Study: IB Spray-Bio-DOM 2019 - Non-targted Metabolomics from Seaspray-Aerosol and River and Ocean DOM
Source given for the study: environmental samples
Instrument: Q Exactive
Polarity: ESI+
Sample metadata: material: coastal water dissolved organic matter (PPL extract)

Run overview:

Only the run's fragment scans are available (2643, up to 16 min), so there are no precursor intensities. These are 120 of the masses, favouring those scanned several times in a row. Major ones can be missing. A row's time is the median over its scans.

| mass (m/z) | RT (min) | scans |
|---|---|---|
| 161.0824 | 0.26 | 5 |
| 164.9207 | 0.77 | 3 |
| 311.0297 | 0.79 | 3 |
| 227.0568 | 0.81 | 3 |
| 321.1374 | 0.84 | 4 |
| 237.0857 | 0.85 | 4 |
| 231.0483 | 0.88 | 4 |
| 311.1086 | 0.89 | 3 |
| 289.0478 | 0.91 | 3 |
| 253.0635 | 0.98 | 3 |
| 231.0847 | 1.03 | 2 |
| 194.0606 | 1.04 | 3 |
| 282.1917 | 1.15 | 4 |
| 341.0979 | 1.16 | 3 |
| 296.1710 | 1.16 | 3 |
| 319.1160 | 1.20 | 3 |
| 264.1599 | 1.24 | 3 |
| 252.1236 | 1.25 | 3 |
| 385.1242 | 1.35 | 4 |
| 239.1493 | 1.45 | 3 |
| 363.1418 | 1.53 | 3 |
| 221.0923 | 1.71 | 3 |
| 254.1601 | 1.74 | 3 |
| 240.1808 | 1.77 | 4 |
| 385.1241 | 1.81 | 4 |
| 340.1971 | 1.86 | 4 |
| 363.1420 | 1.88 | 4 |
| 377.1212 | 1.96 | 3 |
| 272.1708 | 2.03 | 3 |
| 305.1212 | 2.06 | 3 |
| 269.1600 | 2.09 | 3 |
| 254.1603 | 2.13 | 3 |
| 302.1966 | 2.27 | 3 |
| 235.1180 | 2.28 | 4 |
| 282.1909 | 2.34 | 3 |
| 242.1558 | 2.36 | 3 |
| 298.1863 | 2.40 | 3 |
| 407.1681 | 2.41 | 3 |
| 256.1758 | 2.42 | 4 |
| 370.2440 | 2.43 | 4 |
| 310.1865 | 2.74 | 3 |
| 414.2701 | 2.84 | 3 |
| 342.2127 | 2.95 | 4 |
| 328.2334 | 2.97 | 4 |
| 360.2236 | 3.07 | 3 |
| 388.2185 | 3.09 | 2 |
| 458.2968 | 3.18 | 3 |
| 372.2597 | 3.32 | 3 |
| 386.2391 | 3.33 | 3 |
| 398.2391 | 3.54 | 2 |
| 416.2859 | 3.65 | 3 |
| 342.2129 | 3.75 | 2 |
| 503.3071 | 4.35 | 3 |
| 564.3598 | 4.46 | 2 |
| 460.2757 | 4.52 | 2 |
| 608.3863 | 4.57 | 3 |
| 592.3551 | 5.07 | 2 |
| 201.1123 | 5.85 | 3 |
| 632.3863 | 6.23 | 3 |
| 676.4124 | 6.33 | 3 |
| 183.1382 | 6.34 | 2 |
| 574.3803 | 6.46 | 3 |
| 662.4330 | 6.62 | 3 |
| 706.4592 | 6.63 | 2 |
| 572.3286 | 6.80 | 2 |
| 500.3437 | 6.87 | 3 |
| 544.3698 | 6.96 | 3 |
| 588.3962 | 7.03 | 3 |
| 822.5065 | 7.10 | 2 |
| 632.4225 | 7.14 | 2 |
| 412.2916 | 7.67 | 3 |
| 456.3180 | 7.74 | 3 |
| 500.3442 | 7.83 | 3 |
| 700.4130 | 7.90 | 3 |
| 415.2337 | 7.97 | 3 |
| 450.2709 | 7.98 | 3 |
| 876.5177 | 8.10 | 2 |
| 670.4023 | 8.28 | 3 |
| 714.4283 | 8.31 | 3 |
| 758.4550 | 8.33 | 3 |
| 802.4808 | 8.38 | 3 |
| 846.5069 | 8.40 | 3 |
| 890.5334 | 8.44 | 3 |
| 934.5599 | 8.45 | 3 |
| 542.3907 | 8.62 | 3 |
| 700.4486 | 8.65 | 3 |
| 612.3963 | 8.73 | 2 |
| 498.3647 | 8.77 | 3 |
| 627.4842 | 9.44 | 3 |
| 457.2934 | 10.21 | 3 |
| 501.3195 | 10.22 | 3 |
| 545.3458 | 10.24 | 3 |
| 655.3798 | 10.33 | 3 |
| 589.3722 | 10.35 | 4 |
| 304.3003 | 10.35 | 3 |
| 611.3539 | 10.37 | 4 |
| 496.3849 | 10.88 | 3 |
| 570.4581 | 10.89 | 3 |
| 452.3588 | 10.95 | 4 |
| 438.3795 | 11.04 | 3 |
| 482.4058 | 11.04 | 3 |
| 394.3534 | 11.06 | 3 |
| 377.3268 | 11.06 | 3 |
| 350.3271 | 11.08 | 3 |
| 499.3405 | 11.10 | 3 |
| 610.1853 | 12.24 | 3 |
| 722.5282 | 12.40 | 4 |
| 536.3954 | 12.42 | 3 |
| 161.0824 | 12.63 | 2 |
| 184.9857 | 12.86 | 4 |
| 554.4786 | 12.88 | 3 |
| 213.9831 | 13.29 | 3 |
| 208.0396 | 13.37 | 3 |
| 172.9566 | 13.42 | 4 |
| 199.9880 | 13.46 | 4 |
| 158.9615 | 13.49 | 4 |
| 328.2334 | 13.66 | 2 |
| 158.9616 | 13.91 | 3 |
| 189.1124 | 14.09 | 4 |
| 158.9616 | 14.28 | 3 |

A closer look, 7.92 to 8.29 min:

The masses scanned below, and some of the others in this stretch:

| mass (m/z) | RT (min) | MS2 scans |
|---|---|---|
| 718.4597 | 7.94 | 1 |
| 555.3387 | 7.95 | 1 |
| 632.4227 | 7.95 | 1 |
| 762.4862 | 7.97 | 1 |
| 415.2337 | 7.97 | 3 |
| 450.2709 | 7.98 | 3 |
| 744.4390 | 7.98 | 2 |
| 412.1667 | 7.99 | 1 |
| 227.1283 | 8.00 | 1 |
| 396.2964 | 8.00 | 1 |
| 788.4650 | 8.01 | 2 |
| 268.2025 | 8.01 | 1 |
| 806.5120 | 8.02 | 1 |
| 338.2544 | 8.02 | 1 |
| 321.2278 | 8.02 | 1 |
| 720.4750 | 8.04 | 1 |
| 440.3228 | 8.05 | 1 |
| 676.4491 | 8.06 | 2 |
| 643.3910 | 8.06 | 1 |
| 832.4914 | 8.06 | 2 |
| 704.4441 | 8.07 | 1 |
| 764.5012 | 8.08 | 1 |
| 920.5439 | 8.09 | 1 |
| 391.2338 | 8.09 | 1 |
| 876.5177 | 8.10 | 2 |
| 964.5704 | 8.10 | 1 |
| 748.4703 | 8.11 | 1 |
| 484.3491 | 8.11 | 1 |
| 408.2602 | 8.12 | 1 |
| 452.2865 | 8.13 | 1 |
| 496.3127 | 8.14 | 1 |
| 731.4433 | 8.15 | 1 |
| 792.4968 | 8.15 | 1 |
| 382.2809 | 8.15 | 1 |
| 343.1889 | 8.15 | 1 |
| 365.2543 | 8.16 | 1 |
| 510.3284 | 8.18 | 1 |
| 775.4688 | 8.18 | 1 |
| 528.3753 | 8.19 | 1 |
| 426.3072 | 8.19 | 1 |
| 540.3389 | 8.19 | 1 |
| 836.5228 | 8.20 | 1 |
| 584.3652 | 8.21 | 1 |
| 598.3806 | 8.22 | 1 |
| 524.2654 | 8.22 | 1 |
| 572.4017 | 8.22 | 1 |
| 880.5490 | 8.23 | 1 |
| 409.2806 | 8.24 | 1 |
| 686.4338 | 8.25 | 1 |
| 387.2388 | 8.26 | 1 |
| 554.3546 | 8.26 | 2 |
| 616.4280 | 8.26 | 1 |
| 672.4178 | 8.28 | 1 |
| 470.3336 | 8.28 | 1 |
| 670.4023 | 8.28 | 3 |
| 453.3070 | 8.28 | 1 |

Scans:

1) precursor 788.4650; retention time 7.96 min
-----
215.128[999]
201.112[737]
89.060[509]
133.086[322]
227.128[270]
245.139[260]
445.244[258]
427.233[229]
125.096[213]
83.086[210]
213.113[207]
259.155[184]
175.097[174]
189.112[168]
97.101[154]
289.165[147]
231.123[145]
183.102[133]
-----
Fragments with one fitting formula: 125.096 C8H13O+, 97.101 C7H13+, 89.060 C4H9O2+, 83.086 C6H11+.

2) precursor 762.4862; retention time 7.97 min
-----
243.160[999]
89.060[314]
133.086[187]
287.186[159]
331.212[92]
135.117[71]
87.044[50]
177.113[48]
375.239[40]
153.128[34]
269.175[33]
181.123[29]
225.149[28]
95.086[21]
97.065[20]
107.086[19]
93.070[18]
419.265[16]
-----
Assigned product ions: 243.160 C13H23O4+, 89.060 C4H9O2+. Ion C35H72NO16+, likely [M+NH4]+ of C35H68O16; structure open.
Candidates for C35H68O16 [M+NH4]+, with the chance of each:
  O=C(O)CCCCCCCCCC(=O)OCCOCCOCCOCCOCCOCCOCCOCCOCCOCCOCCOCCO (in silico): 0.19
  not listed: 0.81

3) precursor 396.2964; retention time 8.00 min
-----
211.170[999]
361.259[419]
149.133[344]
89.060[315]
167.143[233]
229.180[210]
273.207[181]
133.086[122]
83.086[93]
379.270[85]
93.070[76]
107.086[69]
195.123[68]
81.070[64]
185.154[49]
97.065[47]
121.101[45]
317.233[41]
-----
Fragments: 361.259 C19H37O6+, 211.170 C13H23O2+. Ion C19H42NO7+, likely [M+NH4]+ of C19H38O7; structure open.
Candidates for C19H38O7 [M+NH4]+, with the chance of each:
  O=C(CCCCCCCCCCO)OCCOCCOCCOCCO (in silico): 0.12
  not listed: 0.88

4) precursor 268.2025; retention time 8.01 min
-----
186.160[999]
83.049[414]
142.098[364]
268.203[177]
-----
Fragment formulas: 186.160 C9H20N3O+, 142.098 C6H12N3O+, 83.049 C5H7O+. Tentative composition C14H26N3O2+.

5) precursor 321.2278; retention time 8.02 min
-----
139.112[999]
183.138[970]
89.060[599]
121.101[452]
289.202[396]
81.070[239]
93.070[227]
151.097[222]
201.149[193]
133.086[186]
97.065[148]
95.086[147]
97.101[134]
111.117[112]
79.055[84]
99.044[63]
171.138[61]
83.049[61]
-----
Assigned product ions: 289.202 C15H29O5+, 139.112 C9H15O+, 121.101 C9H13+, 93.070 C7H9+, 89.060 C4H9O2+, 81.070 C6H9+. Ion C16H33O6+, likely [M+H]+ of C16H32O6; structure open.

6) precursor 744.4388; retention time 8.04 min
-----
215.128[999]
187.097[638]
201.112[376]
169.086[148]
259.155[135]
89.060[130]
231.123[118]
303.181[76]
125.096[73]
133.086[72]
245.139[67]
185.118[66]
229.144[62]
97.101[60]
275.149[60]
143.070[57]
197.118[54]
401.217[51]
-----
Fragment formulas: 215.128 C11H19O4+, 187.097 C9H15O4+. Tentatively O=C(CCCCCCC(=O)OCCOCCOCCOC(=O)CCCCCCC(=O)OCCOCCOCCO)OCCOCCOCCO or a related isomer (C34H62O16, [M+NH4]+).

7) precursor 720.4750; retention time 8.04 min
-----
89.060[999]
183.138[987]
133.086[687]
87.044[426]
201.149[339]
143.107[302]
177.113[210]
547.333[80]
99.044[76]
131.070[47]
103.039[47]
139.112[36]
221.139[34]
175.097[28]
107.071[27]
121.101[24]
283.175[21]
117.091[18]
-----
Fragment formulas: 183.138 C11H19O2+, 89.060 C4H9O2+, 87.044 C4H7O2+. Ion C33H70NO15+, likely [M+NH4]+ of C33H66O15; structure open.

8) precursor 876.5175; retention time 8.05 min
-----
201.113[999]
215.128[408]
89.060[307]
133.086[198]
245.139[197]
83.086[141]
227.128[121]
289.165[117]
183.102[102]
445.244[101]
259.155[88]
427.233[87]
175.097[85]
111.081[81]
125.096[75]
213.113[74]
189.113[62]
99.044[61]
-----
Fragments with one fitting formula: 125.096 C8H13O+, 111.081 C7H11O+, 99.044 C5H7O2+, 89.060 C4H9O2+, 83.086 C6H11+.

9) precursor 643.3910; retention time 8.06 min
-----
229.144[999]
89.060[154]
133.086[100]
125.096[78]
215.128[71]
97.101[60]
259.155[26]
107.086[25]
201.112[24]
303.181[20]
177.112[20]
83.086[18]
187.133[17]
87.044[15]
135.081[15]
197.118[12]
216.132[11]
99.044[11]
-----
Fragments: 229.144 C12H21O4+, 215.128 C11H19O4+, 125.096 C8H13O+, 97.101 C7H13+, 89.060 C4H9O2+. Tentative composition C30H59O14+.

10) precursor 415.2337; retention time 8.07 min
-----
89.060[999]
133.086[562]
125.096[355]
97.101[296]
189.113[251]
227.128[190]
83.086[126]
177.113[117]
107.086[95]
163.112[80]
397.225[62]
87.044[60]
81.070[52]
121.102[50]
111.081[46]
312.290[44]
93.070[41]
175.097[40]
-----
Ion formula C21H35O8+; adduct and structure open. A better scan would help confirm this.

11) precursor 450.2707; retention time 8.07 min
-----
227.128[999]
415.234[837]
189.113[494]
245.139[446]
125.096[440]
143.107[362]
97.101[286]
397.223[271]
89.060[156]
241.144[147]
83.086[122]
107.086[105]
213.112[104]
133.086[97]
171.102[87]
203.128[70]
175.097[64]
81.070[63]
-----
Assigned product ions: 415.234 C21H35O8+, 227.128 C12H19O4+, 189.113 C9H17O4+. Tentative composition C21H40NO9+.

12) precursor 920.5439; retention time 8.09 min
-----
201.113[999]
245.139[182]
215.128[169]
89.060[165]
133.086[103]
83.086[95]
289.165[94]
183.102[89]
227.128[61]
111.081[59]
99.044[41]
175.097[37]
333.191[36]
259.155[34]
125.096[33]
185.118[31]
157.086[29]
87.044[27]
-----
Fragments with one fitting formula: 111.081 C7H11O+, 89.060 C4H9O2+, 83.086 C6H11+.

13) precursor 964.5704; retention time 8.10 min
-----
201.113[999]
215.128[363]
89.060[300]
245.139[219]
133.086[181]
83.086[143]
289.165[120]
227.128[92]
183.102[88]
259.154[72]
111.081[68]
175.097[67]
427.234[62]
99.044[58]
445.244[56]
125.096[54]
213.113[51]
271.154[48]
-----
Fragments with one fitting formula: 125.096 C8H13O+, 111.081 C7H11O+, 99.044 C5H7O2+, 89.060 C4H9O2+, 83.086 C6H11+.

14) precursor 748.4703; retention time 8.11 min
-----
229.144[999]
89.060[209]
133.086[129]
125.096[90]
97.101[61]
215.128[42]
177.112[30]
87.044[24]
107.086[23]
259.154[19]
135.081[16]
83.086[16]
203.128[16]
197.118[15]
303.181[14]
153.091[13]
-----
Assigned product ions: 229.144 C12H21O4+, 89.060 C4H9O2+. Ion C34H70NO16+, likely [M+NH4]+ of C34H66O16; structure open.
Candidates for C34H66O16 [M+NH4]+, with the chance of each:
  COC(=O)CCCCCCCC(=O)OCCOCCOCCOCCOCCOCCOCCOCCOCCOCCOCCOCCO (in silico): 0.09
  O=C(O)CCCCCCCCC(=O)OCCOCCOCCOCCOCCOCCOCCOCCOCCOCCOCCOCCO (in silico): 0.03
  not listed: 0.88

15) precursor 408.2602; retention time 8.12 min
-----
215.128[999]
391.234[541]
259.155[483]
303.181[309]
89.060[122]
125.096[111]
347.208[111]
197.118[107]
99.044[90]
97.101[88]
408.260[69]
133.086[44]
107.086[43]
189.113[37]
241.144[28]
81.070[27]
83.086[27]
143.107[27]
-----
Assigned product ions: 391.234 C19H35O8+, 303.181 C15H27O6+, 259.155 C13H23O5+, 215.128 C11H19O4+. Ion C19H38NO8+, likely [M+NH4]+ of C19H34O8; structure open.
Candidates for C19H34O8 [M+NH4]+, with the chance of each:
  O=C1CCCCCCCC(=O)OCCOCCOCCOCCOCCO1 (in silico): 0.16
  not listed: 0.84

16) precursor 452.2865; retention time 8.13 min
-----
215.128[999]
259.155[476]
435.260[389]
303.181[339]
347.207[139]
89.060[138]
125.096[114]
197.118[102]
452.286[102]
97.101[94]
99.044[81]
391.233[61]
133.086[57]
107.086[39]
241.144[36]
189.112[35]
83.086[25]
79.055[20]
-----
Fragments: 259.155 C13H23O5+, 215.128 C11H19O4+. Ion C21H42NO9+, likely [M+NH4]+ of C21H38O9; structure open.
Candidates for C21H38O9 [M+NH4]+, with the chance of each:
  O=C1CCCCCCCC(=O)OCCOCCOCCOCCOCCOCCO1 (in silico): 0.10
  not listed: 0.90

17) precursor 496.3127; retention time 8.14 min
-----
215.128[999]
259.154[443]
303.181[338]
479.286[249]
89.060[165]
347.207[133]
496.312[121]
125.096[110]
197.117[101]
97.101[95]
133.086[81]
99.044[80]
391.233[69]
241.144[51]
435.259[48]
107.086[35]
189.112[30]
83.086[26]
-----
Ion C23H46NO10+, likely [M+NH4]+ of C23H42O10; structure open.

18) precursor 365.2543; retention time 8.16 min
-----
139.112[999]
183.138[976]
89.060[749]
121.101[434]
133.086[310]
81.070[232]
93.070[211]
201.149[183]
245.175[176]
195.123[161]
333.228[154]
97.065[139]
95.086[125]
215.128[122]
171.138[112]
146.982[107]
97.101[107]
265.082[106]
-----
Assigned ions: 183.138 C11H19O2+, 139.112 C9H15O+, 121.101 C9H13+, 93.070 C7H9+, 89.060 C4H9O2+, 81.070 C6H9+. Ion C18H37O7+, likely [M+H]+ of C18H36O7; structure open.

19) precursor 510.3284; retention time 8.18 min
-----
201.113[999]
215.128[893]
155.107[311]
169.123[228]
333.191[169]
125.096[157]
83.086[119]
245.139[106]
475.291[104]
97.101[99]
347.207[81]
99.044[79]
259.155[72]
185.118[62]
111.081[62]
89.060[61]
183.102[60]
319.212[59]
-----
Fragments: 333.191 C16H29O7+, 215.128 C11H19O4+, 201.113 C10H17O4+, 169.123 C10H17O2+, 155.107 C9H15O2+, 125.096 C8H13O+. Ion C24H48NO10+, likely [M+NH4]+ of C24H44O10; structure open.

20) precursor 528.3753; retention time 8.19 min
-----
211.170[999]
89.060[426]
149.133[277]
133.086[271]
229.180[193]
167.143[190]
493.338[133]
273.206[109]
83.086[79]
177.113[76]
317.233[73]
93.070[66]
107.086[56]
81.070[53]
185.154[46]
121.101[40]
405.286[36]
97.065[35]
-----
Assigned ions: 229.180 C13H25O3+, 211.170 C13H23O2+, 149.133 C11H17+, 89.060 C4H9O2+. Ion C25H54NO10+, likely [M+NH4]+ of C25H50O10; structure open.

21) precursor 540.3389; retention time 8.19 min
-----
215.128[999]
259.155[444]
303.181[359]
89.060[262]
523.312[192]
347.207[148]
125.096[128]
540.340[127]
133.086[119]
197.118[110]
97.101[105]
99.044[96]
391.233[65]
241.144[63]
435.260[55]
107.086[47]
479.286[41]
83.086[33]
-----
Assigned ions: 259.155 C13H23O5+, 215.128 C11H19O4+. Ion C25H50NO11+, likely [M+NH4]+ of C25H46O11; structure open.
Candidates for C25H46O11 [M+NH4]+, with the chance of each:
  O=C1CCCCCCCC(=O)OCCOCCOCCOCCOCCOCCOCCOCCO1 (in silico): 0.10
  not listed: 0.90

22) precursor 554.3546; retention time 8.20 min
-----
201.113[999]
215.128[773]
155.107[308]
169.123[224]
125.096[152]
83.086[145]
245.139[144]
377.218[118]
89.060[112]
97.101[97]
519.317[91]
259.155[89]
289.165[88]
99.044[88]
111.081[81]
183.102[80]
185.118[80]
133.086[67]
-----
Assigned product ions: 215.128 C11H19O4+, 201.113 C10H17O4+. Ion C26H52NO11+, likely [M+NH4]+ of C26H48O11; structure open.

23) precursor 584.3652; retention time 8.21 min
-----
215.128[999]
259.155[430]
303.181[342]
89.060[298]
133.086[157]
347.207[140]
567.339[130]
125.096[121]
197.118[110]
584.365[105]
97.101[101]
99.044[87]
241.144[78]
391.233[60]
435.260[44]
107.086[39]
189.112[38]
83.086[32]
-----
Fragments: 567.339 C27H51O12+, 347.207 C17H31O7+, 303.181 C15H27O6+, 259.155 C13H23O5+, 215.128 C11H19O4+, 89.060 C4H9O2+. Ion C27H54NO12+, likely [M+NH4]+ of C27H50O12; structure open.

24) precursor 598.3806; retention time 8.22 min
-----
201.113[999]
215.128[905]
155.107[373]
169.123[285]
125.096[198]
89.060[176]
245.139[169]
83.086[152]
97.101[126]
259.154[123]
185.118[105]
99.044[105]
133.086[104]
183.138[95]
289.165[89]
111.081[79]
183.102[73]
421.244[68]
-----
Assigned ions: 215.128 C11H19O4+, 201.113 C10H17O4+, 169.123 C10H17O2+, 155.107 C9H15O2+, 125.096 C8H13O+, 89.060 C4H9O2+. Ion C28H56NO12+, likely [M+NH4]+ of C28H52O12; structure open.

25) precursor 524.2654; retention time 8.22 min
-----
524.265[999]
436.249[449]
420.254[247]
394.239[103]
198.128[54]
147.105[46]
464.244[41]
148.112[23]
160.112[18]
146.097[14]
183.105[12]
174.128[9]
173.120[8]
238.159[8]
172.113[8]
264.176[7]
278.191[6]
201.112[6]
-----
Fragment formulas: 436.249 C27H34NO4+, 420.254 C27H34NO3+, 394.239 C25H32NO3+. Tentative composition C30H38NO7+.

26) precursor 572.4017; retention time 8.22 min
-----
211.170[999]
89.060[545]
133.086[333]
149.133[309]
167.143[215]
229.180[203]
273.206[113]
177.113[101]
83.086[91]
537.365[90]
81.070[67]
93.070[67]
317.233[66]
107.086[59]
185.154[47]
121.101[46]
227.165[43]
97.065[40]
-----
Ion C27H58NO11+, likely [M+NH4]+ of C27H54O11; structure open. A better scan would help confirm this.

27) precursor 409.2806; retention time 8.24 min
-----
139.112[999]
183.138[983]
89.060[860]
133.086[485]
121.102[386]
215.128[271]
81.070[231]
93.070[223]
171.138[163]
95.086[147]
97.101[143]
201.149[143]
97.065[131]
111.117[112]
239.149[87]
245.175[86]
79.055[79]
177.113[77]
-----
Fragment formulas: 215.128 C11H19O4+, 183.138 C11H19O2+, 139.112 C9H15O+, 121.102 C9H13+, 89.060 C4H9O2+, 81.070 C6H9+. Ion C20H41O8+, likely [M+H]+ of C20H40O8; structure open.

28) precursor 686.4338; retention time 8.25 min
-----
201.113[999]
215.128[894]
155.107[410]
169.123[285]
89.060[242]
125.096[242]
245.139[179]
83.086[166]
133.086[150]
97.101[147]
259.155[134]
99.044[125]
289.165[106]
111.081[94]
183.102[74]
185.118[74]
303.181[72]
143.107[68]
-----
Tentative composition C32H64NO14+. This ion alone may not settle the call.

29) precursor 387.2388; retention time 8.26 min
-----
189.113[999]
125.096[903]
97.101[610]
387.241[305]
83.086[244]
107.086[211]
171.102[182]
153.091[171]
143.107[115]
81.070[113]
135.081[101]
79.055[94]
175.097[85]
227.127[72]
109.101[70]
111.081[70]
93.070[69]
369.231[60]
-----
Fragment formulas: 189.113 C9H17O4+, 125.096 C8H13O+, 97.101 C7H13+, 83.086 C6H11+. Ion formula C20H35O7+; adduct and structure open.

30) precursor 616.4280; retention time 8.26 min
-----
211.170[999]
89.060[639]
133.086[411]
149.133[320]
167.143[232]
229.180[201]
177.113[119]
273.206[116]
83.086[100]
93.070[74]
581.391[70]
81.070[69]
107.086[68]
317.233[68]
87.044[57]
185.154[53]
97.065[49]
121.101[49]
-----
Fragments: 211.170 C13H23O2+, 167.143 C11H19O+, 149.133 C11H17+, 89.060 C4H9O2+. Ion C29H62NO12+, likely [M+NH4]+ of C29H58O12; structure open.

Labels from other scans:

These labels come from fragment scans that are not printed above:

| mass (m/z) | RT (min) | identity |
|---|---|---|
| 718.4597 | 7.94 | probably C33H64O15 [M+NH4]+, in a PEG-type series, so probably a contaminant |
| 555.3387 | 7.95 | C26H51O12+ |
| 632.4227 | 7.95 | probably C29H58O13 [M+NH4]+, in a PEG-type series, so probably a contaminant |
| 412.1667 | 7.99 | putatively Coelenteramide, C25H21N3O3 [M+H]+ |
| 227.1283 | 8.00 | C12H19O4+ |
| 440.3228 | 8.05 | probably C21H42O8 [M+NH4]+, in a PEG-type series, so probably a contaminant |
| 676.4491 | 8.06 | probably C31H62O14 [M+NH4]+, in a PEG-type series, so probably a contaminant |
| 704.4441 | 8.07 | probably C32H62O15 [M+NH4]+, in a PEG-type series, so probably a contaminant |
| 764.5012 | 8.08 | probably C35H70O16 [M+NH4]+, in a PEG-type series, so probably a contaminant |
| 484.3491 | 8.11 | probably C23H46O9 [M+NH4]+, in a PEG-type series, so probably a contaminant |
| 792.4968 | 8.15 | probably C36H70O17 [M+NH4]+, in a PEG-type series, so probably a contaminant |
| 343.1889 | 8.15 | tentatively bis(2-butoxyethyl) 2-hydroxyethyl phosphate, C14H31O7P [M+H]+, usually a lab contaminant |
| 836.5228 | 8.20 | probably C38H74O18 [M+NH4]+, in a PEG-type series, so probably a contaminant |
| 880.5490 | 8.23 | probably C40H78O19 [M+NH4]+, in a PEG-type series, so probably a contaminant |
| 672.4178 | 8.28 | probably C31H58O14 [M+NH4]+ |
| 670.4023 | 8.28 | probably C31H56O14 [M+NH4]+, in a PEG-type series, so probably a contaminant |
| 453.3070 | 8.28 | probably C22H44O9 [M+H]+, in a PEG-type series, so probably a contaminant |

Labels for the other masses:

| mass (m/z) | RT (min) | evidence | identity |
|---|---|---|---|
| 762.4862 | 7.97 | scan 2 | probably C35H68O16 [M+NH4]+, in a PEG-type series, so probably a contaminant |
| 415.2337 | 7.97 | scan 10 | probably C21H35O8+ |
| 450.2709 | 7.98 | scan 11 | tentatively C21H40NO9+ |
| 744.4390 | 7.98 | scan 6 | tentatively O=C(CCCCCCC(=O)OCCOCCOCCOC(=O)CCCCCCC(=O)OCCOCCOCCO)OCCOCCOCCO or an isomer, C34H62O16 [M+NH4]+, usually a lab contaminant |
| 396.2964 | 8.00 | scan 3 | probably C19H38O7 [M+NH4]+, in a PEG-type series, so probably a contaminant |
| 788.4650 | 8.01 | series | probably a PEG-type polymer or detergent, one of a series 44.026 Da apart in neutral mass |
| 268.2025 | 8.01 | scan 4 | tentatively C14H26N3O2+ |
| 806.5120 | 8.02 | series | probably a PEG-type polymer or detergent, one of a series 44.026 Da apart in neutral mass |
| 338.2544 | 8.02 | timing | probably [M+NH4]+ of the molecule that gives 321.2278 (C16H32O6), in a PEG-type series, so probably a contaminant |
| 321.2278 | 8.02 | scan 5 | probably C16H32O6 [M+H]+, in a PEG-type series, so probably a contaminant |
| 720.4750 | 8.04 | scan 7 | probably C33H66O15 [M+NH4]+, in a PEG-type series, so probably a contaminant |
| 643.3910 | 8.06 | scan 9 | tentatively C30H59O14+ |
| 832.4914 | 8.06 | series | probably a PEG-type polymer or detergent, one of a series 44.026 Da apart in neutral mass |
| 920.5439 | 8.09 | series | probably a PEG-type polymer or detergent, one of a series 44.026 Da apart in neutral mass |
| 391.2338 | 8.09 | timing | probably [M+H]+ of the molecule that gives 408.2602 (C19H34O8), in a PEG-type series, so probably a contaminant |
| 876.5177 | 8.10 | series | probably a PEG-type polymer or detergent, one of a series 44.026 Da apart in neutral mass |
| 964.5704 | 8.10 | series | probably a PEG-type polymer or detergent, one of a series 44.026 Da apart in neutral mass |
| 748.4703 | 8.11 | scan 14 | probably C34H66O16 [M+NH4]+, in a PEG-type series, so probably a contaminant |
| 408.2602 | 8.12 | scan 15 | probably C19H34O8 [M+NH4]+, in a PEG-type series, so probably a contaminant |
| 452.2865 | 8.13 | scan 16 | probably C21H38O9 [M+NH4]+, in a PEG-type series, so probably a contaminant |
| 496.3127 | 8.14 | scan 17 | probably C23H42O10 [M+NH4]+, in a PEG-type series, so probably a contaminant |
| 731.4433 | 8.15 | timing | probably [M+H]+ of the molecule that gives 748.4703 (C34H66O16), in a PEG-type series, so probably a contaminant |
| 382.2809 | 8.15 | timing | probably [M+NH4]+ of the molecule that gives 365.2543 (C18H36O7), in a PEG-type series, so probably a contaminant |
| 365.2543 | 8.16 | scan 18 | probably C18H36O7 [M+H]+, in a PEG-type series, so probably a contaminant |
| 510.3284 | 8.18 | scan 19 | probably C24H44O10 [M+NH4]+, in a PEG-type series, so probably a contaminant |
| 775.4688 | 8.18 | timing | probably [M+H]+ of the molecule that gives 792.4968 (C36H70O17), in a PEG-type series, so probably a contaminant |
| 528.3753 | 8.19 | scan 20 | probably C25H50O10 [M+NH4]+, in a PEG-type series, so probably a contaminant |
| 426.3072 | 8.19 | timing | probably [M+NH4]+ of the molecule that gives 409.2806 (C20H40O8), in a PEG-type series, so probably a contaminant |
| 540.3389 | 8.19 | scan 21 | probably C25H46O11 [M+NH4]+, in a PEG-type series, so probably a contaminant |
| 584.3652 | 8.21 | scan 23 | probably C27H50O12 [M+NH4]+, in a PEG-type series, so probably a contaminant |
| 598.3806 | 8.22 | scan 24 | probably C28H52O12 [M+NH4]+, in a PEG-type series, so probably a contaminant |
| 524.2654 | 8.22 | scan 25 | tentatively C30H38NO7+ |
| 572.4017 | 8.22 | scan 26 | probably C27H54O11 [M+NH4]+, in a PEG-type series, so probably a contaminant |
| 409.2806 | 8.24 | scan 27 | probably C20H40O8 [M+H]+, in a PEG-type series, so probably a contaminant |
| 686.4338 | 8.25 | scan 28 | tentatively C32H64NO14+, in a PEG-type series, so probably a contaminant |
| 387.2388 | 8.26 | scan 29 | C20H35O7+ |
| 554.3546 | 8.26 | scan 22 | probably C26H48O11 [M+NH4]+, in a PEG-type series, so probably a contaminant |
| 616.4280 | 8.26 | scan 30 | probably C29H58O12 [M+NH4]+, in a PEG-type series, so probably a contaminant |
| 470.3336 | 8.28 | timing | probably [M+NH4]+ of the molecule that gives 453.3070 (C22H44O9), in a PEG-type series, so probably a contaminant |

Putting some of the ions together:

- At 8.02 min, 2 masses probably come from one molecule, C16H32O6, in a PEG-type series, so probably a contaminant: 321.2278 [M+H]+ and 338.2544 [M+NH4]+.
- At 8.11 min, 2 masses probably come from one molecule, C34H66O16, in a PEG-type series, so probably a contaminant: 748.4703 [M+NH4]+ and 731.4433 [M+H]+.
- At 8.12 min, 2 masses probably come from one molecule, C19H34O8, in a PEG-type series, so probably a contaminant: 408.2602 [M+NH4]+ and 391.2338 [M+H]+.
- At 8.15 min, 2 masses probably come from one molecule, C36H70O17, in a PEG-type series, so probably a contaminant: 792.4968 [M+NH4]+ and 775.4688 [M+H]+.
- At 8.16 min, 2 masses probably come from one molecule, C18H36O7, in a PEG-type series, so probably a contaminant: 365.2543 [M+H]+ and 382.2809 [M+NH4]+.
- At 8.24 min, 2 masses probably come from one molecule, C20H40O8, in a PEG-type series, so probably a contaminant: 409.2806 [M+H]+ and 426.3072 [M+NH4]+.
- At 8.28 min, 2 masses probably come from one molecule, C22H44O9, in a PEG-type series, so probably a contaminant: 453.3070 [M+H]+ and 470.3336 [M+NH4]+.